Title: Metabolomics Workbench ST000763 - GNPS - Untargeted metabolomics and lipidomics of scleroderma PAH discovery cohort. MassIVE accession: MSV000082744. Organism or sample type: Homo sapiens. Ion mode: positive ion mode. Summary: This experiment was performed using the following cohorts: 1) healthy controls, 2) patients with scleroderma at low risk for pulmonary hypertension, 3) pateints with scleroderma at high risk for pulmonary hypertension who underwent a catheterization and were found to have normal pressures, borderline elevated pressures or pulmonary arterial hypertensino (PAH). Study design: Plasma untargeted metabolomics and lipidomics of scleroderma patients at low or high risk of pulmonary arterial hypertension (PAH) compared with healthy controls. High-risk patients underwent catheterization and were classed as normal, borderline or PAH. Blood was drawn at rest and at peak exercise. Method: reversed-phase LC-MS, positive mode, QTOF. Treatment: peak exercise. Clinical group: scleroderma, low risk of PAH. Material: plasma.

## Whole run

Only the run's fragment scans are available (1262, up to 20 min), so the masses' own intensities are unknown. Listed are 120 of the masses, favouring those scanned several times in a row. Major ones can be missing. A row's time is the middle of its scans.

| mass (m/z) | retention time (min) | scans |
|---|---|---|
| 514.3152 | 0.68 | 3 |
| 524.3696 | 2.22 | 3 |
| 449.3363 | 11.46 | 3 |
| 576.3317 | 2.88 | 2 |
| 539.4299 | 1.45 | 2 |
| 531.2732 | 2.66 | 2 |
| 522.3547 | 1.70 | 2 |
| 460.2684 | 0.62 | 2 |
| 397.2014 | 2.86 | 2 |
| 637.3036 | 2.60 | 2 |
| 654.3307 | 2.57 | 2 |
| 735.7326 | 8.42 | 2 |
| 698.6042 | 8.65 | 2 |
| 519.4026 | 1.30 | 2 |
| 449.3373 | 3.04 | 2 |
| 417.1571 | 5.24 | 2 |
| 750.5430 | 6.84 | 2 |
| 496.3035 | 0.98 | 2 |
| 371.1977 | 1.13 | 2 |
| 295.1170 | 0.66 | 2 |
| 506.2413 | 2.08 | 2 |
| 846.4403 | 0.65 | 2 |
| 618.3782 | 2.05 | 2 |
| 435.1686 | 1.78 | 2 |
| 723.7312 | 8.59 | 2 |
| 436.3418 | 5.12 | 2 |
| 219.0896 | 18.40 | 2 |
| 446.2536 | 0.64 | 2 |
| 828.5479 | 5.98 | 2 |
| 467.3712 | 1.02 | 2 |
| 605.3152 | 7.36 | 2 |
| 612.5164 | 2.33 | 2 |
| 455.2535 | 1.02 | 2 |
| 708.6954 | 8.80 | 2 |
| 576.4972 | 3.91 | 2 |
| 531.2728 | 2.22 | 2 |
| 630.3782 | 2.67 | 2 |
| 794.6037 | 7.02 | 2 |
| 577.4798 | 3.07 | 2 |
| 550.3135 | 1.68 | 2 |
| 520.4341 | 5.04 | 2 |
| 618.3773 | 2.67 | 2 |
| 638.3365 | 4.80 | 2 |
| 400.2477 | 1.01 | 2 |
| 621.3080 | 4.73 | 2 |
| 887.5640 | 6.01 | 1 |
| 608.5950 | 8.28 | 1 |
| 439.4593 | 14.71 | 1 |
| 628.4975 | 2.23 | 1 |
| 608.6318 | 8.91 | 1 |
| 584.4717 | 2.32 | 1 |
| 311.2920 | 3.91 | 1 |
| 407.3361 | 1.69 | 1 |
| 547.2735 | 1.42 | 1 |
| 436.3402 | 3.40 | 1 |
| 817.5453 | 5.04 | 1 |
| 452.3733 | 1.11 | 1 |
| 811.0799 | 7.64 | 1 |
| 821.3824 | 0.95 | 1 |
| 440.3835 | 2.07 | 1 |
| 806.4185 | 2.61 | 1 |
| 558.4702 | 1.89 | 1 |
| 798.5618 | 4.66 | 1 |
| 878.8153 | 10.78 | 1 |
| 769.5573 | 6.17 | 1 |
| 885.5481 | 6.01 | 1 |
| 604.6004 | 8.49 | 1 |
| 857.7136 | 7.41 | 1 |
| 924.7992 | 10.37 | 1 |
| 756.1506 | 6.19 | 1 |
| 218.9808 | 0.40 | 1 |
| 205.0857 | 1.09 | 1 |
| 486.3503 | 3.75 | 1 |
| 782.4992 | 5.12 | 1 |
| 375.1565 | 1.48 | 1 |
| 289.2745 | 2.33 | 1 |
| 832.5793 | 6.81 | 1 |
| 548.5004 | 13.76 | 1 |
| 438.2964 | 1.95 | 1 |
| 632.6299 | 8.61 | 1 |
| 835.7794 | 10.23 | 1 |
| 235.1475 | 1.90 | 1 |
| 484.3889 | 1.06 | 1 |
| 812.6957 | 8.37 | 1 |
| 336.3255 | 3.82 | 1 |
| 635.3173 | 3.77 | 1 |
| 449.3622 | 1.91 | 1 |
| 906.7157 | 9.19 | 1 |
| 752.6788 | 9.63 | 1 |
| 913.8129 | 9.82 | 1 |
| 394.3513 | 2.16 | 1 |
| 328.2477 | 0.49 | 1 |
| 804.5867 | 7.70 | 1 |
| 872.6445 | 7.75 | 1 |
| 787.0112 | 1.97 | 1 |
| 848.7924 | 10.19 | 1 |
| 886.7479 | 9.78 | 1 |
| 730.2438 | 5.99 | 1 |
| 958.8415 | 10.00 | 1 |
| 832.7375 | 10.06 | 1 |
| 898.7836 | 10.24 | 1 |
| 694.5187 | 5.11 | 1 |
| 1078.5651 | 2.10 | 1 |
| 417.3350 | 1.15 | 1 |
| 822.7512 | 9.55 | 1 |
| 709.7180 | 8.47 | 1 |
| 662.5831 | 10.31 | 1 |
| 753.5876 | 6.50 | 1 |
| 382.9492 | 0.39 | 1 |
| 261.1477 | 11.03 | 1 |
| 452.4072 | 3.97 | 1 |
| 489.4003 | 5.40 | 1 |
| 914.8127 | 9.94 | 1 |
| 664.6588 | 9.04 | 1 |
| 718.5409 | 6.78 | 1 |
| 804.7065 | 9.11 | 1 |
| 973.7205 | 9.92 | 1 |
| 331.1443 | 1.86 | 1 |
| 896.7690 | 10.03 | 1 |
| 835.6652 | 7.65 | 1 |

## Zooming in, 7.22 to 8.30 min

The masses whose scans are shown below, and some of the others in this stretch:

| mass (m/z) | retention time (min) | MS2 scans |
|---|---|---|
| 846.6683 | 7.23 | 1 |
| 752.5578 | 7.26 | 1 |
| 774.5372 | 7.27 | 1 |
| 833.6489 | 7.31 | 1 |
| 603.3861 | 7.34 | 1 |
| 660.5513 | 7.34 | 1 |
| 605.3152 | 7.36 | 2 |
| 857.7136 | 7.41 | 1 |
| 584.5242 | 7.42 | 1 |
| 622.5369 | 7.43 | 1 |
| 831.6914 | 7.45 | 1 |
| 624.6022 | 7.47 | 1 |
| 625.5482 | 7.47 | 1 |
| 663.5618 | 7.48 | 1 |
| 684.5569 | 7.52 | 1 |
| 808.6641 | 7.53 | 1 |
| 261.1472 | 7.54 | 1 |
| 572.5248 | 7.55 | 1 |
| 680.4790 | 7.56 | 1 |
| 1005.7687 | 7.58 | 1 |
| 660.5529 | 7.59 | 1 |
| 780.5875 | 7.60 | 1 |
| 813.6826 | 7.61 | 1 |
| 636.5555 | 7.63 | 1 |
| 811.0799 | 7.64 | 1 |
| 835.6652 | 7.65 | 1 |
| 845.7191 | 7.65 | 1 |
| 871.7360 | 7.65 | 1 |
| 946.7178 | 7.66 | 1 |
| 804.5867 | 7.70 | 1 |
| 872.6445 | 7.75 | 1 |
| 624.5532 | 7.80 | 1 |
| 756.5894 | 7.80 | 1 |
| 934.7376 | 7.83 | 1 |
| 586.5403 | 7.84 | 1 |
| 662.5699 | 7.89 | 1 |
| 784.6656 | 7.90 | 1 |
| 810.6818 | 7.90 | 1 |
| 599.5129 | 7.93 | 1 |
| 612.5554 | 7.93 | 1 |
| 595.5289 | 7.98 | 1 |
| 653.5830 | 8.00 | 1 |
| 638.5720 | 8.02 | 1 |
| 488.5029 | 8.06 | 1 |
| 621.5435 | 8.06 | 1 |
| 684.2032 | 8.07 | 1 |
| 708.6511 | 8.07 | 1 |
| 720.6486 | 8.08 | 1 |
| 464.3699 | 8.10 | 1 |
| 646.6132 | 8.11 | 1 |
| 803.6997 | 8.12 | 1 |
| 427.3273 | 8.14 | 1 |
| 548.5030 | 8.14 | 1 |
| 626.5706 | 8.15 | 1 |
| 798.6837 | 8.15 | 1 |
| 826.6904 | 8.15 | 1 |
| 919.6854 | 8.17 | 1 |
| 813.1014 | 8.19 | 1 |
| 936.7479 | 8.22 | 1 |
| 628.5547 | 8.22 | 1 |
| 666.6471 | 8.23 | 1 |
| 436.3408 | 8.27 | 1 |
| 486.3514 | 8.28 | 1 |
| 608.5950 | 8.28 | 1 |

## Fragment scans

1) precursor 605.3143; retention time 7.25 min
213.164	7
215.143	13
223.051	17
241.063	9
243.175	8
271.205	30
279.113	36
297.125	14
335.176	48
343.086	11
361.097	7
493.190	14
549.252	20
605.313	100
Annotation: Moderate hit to Bis (2,4-di-tert-butylphenyl) pentaerythritol diphosphite, CC(C)(C)c1ccc(OP2OCC3(CO2)COP(Oc2ccc(C(C)(C)C)cc2C(C)(C)C)OC3)c(C(C)(C)C)c1; C33H50O6P2 as [M+H]+. The formula is firmer than the structure.
Peak assignments: 213.164 = C16H21+; 215.143 = C15H19O+; 243.175 = C17H23O+; 271.205 = C19H27O+; 605.313 = precursor

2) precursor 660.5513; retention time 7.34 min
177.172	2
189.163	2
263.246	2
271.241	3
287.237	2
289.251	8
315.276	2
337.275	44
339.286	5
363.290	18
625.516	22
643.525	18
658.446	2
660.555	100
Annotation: Lipid: DG 18:2_20:3 (C41H70O5, [M+NH4]+).
Peak assignments: 271.241 = C20H31+; 287.237 = C20H31O+; 289.251 = C20H33O+; 337.275 = C21H37O3+; 363.290 = C23H39O3+; 660.555 = precursor

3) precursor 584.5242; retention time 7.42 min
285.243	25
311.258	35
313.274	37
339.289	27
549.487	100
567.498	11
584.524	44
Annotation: Lipid: DG 32:1 (C35H66O5, [M+NH4]+).
Peak assignments: 285.243 = C17H33O3+; 311.258 = C19H35O3+; 313.274 = C19H37O3+; 339.289 = C21H39O3+; 549.487 = C35H65O4+ loss of H2O + NH3; 567.498 = C35H67O5+ loss of NH3; 584.524 = precursor

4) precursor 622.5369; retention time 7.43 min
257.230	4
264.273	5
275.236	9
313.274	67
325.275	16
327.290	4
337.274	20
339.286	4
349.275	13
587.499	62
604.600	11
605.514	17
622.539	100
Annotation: Lipid: DG 35:3 (C38H68O5, [M+NH4]+). Only the total of carbons and double bonds is known.
Peak assignments: 275.236 = C19H31O+; 313.274 = C19H37O3+; 325.275 = C20H37O3+; 327.290 = C20H39O3+; 337.274 = C21H37O3+; 349.275 = C22H37O3+; 605.514 = C38H69O5+ loss of NH3; 622.539 = precursor

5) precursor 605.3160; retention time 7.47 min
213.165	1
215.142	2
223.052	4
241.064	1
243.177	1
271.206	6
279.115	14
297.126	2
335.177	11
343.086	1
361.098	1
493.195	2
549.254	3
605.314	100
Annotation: [M+H]+, C33H50O6P2, CC(C)(C)c1ccc(OP2OCC3(CO2)COP(Oc2ccc(C(C)(C)C)cc2C(C)(C)C)OC3)c(C(C)(C)C)c1, Bis (2,4-di-tert-butylphenyl) pentaerythritol diphosphite [level 2].
Peak assignments: 213.165 = C16H21+; 215.142 = C15H19O+; 223.052 = C11H12O3P+; 271.206 = C19H27O+; 279.115 = C15H20O3P+; 605.314 = precursor

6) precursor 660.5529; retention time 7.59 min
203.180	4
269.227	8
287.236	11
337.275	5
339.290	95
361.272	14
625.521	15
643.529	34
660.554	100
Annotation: Level 3: DG 18:1_20:4 | C41H70O5 | [M+NH4]+.
Peak assignments: 203.180 = C15H23+; 269.227 = C20H29+; 287.236 = C20H31O+; 337.275 = C21H37O3+; 339.290 = C21H39O3+; 361.272 = C23H37O3+; 625.521 = C41H69O4+ loss of H2O + NH3; 643.529 = C41H71O5+ loss of NH3; 660.554 = precursor

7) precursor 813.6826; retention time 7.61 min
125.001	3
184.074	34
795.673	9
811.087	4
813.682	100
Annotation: [M+H]+ of SM 42:2;O2, C47H93N2O6P (rule-based lipid annotation).
Peak assignments: 125.001 = C2H6O4P+; 184.074 = C5H15NO4P+; 795.673 = C47H92N2O5P+ loss of H2O; 813.682 = precursor

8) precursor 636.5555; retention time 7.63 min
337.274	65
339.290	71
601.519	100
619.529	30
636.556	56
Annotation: Lipid: DG 18:1_18:2 (C39H70O5, [M+NH4]+).
Peak assignments: 337.274 = C21H37O3+; 339.290 = C21H39O3+; 601.519 = C39H69O4+ loss of H2O + NH3; 619.529 = C39H71O5+ loss of NH3; 636.556 = precursor

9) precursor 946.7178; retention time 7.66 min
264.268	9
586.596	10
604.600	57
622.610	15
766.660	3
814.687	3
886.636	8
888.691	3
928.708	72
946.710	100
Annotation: Tentative: Hex2Cer 18:1;O2/22:0 (C52H99NO13, [M+H]+). Class: dihexosylceramide.
Peak assignments: 264.268 = C18H34N+; 586.596 = C40H76NO+; 604.600 = C40H78NO2+; 766.660 = C46H88NO7+; 928.708 = C52H98NO12+ loss of H2O; 946.710 = precursor

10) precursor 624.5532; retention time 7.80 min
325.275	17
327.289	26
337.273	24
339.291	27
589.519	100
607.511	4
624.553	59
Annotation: diacylglycerol; DG 35:2; C38H70O5; [M+NH4]+.
Peak assignments: 325.275 = C20H37O3+; 327.289 = C20H39O3+; 337.273 = C21H37O3+; 339.291 = C21H39O3+; 589.519 = C38H69O4+ loss of H2O + NH3; 624.553 = precursor

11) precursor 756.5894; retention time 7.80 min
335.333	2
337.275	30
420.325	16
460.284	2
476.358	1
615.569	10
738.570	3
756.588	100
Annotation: Ion C43H83NO7P+, likely [M+H]+ of C43H82NO7P; structure open. Likely class: Glycerophospholipids.
Peak assignments: 335.333 = C23H43O+; 337.275 = C21H37O3+; 420.325 = C22H47NO4P+; 460.284 = C23H43NO6P+; 615.569 = C41H75O3+; 756.588 = precursor

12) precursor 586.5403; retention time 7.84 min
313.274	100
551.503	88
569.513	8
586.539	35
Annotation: [M+NH4]+ of DG 16:0_16:0, C35H68O5 (rule-based lipid annotation).
Peak assignments: 313.274 = C19H37O3+; 551.503 = C35H67O4+ loss of H2O + NH3; 569.513 = C35H69O5+ loss of NH3; 586.539 = precursor

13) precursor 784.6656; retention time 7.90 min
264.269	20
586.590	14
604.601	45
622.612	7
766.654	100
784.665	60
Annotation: Ion C46H90NO8+, likely [M+H]+ of C46H89NO8; structure open. Likely class: Sphingolipids.
Peak assignments: 264.269 = C18H34N+; 586.590 = C40H76NO+; 604.601 = C40H78NO2+; 622.612 = C40H80NO3+; 766.654 = C46H88NO7+ loss of H2O; 784.665 = precursor

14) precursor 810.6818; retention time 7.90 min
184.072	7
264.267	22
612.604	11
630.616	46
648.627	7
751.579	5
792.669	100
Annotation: Tentatively the lipid HexCer 42:2;O2 (C48H91NO8, [M+H]+).
Peak assignments: 630.616 = C42H80NO2+; 648.627 = C42H82NO3+; 792.669 = C48H90NO7+ loss of H2O

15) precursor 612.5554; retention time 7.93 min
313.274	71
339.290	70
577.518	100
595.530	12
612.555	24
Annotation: Level 3: DG 16:0_18:1 | C37H70O5 | [M+NH4]+.
Peak assignments: 313.274 = C19H37O3+; 339.290 = C21H39O3+; 577.518 = C37H69O4+ loss of H2O + NH3; 595.530 = C37H71O5+ loss of NH3; 612.555 = precursor

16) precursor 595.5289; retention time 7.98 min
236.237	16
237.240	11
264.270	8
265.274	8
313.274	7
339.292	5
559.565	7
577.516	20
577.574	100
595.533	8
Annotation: Comes out with scan 15, and the two masses fit one molecule, C37H70O5, as [M+NH4]+ there and [M+H]+ here. The ion is then C37H71O5+.

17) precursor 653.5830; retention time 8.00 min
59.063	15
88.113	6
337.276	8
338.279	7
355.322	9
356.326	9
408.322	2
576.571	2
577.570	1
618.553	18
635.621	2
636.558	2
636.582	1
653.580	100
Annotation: Ion formula probably C39H77N2O5+. Another ion of the same compound would help confirm this.

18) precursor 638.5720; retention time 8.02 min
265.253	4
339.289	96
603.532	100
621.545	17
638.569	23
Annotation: The fragments point to diacylglycerol: DG 18:1_18:1, C39H72O5, [M+NH4]+.
Peak assignments: 265.253 = C18H33O+; 339.289 = C21H39O3+; 603.532 = C39H71O4+ loss of H2O + NH3; 621.545 = C39H73O5+ loss of NH3; 638.569 = precursor

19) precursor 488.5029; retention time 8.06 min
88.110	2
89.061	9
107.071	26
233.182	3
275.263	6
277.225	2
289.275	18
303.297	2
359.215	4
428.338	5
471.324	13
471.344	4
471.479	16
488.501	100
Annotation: Ion formula probably C30H66NO3+. A better scan would help confirm this.
Possible structures for C30H62O3 [M+NH4]+ (probability): 1-[2-(2-tridecoxyethoxy)ethoxy]tridecane, CCCCCCCCCCCCCOCCOCCOCCCCCCCCCCCCC: 0.15; CCCCCCCCCCCCCCCCCCCCCCCCCCOCCOCCO (in silico): 0.07; not listed: 0.78
Peak assignments: 107.071 = C4H11O3+; 289.275 = C17H37O3+; 471.479 = C30H63O3+ loss of NH3; 488.501 = precursor

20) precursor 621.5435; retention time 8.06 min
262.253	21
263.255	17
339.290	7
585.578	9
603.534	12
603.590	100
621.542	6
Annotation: Elutes with scan 18, and together they fit one molecule, C39H72O5, as [M+NH4]+ there and [M+H]+ here. That would make the ion C39H73O5+.

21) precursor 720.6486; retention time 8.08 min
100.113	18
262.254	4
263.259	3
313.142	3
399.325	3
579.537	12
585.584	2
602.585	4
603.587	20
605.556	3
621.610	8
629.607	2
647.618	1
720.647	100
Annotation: Ion formula probably C45H86NO5+. A better scan would help confirm this.
Peak assignments: 262.254 = C18H32N+; 579.537 = C37H71O4+; 585.584 = C37H77O4+; 602.585 = C40H76NO2+; 603.587 = C44H75+; 605.556 = C42H71NO+•; 629.607 = C39H81O5+ loss of C6H5N; 720.647 = precursor

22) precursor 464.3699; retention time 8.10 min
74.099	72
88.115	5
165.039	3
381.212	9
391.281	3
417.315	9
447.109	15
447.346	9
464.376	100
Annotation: Ion formula probably C28H50NO4+. A better scan would help confirm this.

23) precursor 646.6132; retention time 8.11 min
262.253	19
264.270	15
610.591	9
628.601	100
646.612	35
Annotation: Ion C42H80NO3+, likely [M+H]+ of C42H79NO3; structure open. Likely class: Sphingolipids.
Peak assignments: 262.253 = C18H32N+; 264.270 = C18H34N+; 610.591 = C42H76NO+ loss of 2 H2O; 628.601 = C42H78NO2+ loss of H2O; 646.612 = precursor

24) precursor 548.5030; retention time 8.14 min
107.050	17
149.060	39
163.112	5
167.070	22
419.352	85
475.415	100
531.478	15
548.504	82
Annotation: [M+NH4]+ of C35H62O3; probably Irganox 1076, CCCCCCCCCCCCCCCCCCOC(=O)CCc1cc(C(C)(C)C)c(O)c(C(C)(C)C)c1 or a near isomer. Likely class: Fatty Acyls.
Possible structures for C35H62O3 [M+NH4]+ (probability): Irganox 1076, CCCCCCCCCCCCCCCCCCOC(=O)CCc1cc(C(C)(C)C)c(O)c(C(C)(C)C)c1: 0.39; octadecyl 3-(2,3-ditert-butyl-4-hydroxyphenyl)propanoate, CCCCCCCCCCCCCCCCCCOC(=O)CCc1ccc(O)c(C(C)(C)C)c1C(C)(C)C: 0.03; not listed: 0.58
Peak assignments: 107.050 = C7H7O+; 149.060 = C9H9O2+; 163.112 = C11H15O+; 167.070 = C9H11O3+; 419.352 = C27H47O3+; 475.415 = C31H55O3+ loss of C4H11N; 531.478 = C35H63O3+ loss of NH3; 548.504 = precursor

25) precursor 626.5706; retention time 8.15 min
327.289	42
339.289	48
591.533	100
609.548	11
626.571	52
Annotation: Fragments are those of a diacylglycerol. Mass fits DG 17:0_18:1, C38H72O5, as [M+NH4]+. Chain lengths come from the fragments; sn-positions and double-bond positions are open.
Peak assignments: 327.289 = C20H39O3+; 339.289 = C21H39O3+; 591.533 = C38H71O4+ loss of H2O + NH3; 609.548 = C38H73O5+ loss of NH3; 626.571 = precursor

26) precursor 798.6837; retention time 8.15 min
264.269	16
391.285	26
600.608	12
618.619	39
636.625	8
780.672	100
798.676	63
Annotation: Best formula C47H91NO8 as [M+H]+; not identified further.
Peak assignments: 264.269 = C18H34N+; 391.285 = C24H39O4+; 600.608 = C41H78NO+; 618.619 = C41H80NO2+; 780.672 = C47H90NO7+ loss of H2O; 798.676 = precursor

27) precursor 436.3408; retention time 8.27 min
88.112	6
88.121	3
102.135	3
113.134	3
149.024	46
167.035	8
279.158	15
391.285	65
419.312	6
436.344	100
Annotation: Ion C26H46NO4+, likely [M+NH4]+ of C26H42O4; structure open. Likely class: Benzene and substituted derivatives.
Peak assignments: 149.024 = C8H5O3+; 167.035 = C8H7O4+; 279.158 = C16H23O4+; 391.285 = C24H39O4+ loss of C2H7N; 436.344 = precursor

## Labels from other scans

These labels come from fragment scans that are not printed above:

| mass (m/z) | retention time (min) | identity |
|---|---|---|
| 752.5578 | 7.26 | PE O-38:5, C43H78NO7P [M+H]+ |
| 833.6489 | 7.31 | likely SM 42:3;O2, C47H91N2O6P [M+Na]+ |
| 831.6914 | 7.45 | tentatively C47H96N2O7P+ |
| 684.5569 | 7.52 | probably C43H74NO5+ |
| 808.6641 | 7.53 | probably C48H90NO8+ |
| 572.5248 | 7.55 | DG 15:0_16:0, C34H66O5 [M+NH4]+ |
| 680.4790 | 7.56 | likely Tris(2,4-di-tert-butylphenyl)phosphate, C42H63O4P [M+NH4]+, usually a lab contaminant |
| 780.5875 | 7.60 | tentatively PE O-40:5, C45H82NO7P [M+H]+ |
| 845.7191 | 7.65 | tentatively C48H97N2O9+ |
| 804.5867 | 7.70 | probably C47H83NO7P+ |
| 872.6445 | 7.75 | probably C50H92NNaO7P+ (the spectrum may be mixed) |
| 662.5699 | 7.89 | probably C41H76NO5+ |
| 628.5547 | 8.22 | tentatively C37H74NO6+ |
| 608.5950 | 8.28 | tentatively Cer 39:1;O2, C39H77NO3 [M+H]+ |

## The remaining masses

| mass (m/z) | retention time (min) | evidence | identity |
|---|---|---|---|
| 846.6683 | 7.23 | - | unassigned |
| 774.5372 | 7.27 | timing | probably [M+Na]+ of the molecule that gives 752.5578 (PE O-38:5) |
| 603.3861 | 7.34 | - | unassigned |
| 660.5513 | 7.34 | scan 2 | DG 18:2_20:3, C41H70O5 [M+NH4]+ |
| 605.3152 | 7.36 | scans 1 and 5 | putatively Bis (2,4-di-tert-butylphenyl) pentaerythritol diphosphite, C33H50O6P2 [M+H]+, usually a lab contaminant |
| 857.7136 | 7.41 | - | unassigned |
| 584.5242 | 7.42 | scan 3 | DG 32:1, C35H66O5 [M+NH4]+ |
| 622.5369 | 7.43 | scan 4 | DG 35:3, C38H68O5 [M+NH4]+ |
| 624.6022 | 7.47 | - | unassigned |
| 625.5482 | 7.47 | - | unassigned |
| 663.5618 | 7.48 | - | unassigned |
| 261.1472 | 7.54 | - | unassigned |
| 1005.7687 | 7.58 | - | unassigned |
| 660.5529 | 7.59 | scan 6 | DG 18:1_20:4, C41H70O5 [M+NH4]+ |
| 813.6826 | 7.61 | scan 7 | SM 42:2;O2, C47H93N2O6P [M+H]+ |
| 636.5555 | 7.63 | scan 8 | DG 18:1_18:2, C39H70O5 [M+NH4]+ |
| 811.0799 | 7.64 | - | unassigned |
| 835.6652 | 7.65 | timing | probably [M+Na]+ of the molecule that gives 813.6826 (SM 42:2;O2) |
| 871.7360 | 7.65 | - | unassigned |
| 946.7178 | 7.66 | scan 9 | tentatively Hex2Cer 18:1;O2/22:0 or an isomer, C52H99NO13 [M+H]+ |
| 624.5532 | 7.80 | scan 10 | DG 35:2, C38H70O5 [M+NH4]+ |
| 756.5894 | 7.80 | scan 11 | probably C43H82NO7P [M+H]+ |
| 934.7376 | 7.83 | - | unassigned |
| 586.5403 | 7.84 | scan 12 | DG 16:0_16:0, C35H68O5 [M+NH4]+ |
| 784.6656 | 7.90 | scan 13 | probably C46H89NO8 [M+H]+ |
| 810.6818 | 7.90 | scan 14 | tentatively HexCer 42:2;O2, C48H91NO8 [M+H]+ |
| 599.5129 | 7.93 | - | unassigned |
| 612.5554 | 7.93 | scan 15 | DG 16:0_18:1, C37H70O5 [M+NH4]+ |
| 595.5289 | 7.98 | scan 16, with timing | probably [M+H]+ of the molecule that gives 612.5554 (DG 16:0_18:1) |
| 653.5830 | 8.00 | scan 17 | tentatively C39H77N2O5+ |
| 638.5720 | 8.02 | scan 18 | DG 18:1_18:1, C39H72O5 [M+NH4]+ |
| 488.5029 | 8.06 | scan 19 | tentatively C30H66NO3+ |
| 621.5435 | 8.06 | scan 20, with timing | probably [M+H]+ of the molecule that gives 638.5720 (DG 18:1_18:1) |
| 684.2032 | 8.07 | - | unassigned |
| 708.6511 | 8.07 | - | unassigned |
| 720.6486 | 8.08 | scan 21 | tentatively C45H86NO5+ |
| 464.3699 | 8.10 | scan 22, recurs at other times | tentatively C28H50NO4+ (perhaps background, or a peak's tail) |
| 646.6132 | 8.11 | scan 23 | probably C42H79NO3 [M+H]+ |
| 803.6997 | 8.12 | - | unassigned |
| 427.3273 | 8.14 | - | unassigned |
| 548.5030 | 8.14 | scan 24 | likely Irganox 1076 or an isomer, C35H62O3 [M+NH4]+, usually a lab contaminant |
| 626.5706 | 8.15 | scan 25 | DG 17:0_18:1, C38H72O5 [M+NH4]+ |
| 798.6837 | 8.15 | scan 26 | probably C47H91NO8 [M+H]+ |
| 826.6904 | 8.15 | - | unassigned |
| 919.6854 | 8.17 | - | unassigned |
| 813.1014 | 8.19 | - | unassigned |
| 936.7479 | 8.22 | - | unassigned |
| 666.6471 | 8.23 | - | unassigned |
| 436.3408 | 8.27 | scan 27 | probably C26H42O4 [M+NH4]+ |
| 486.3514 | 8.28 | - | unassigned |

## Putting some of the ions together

- At 7.26 min, 2 masses probably come from one molecule, PE O-38:5 (C43H78NO7P): 752.5578 [M+H]+ and 774.5372 [M+Na]+.
- At 7.61 min, 2 masses probably come from one molecule, SM 42:2;O2 (C47H93N2O6P): 813.6826 [M+H]+ and 835.6652 [M+Na]+.
- At 7.93 min, 2 masses probably come from one molecule, DG 16:0_18:1 (C37H70O5): 612.5554 [M+NH4]+ and 595.5289 [M+H]+.
- At 8.02 min, 2 masses probably come from one molecule, DG 18:1_18:1 (C39H72O5): 638.5720 [M+NH4]+ and 621.5435 [M+H]+.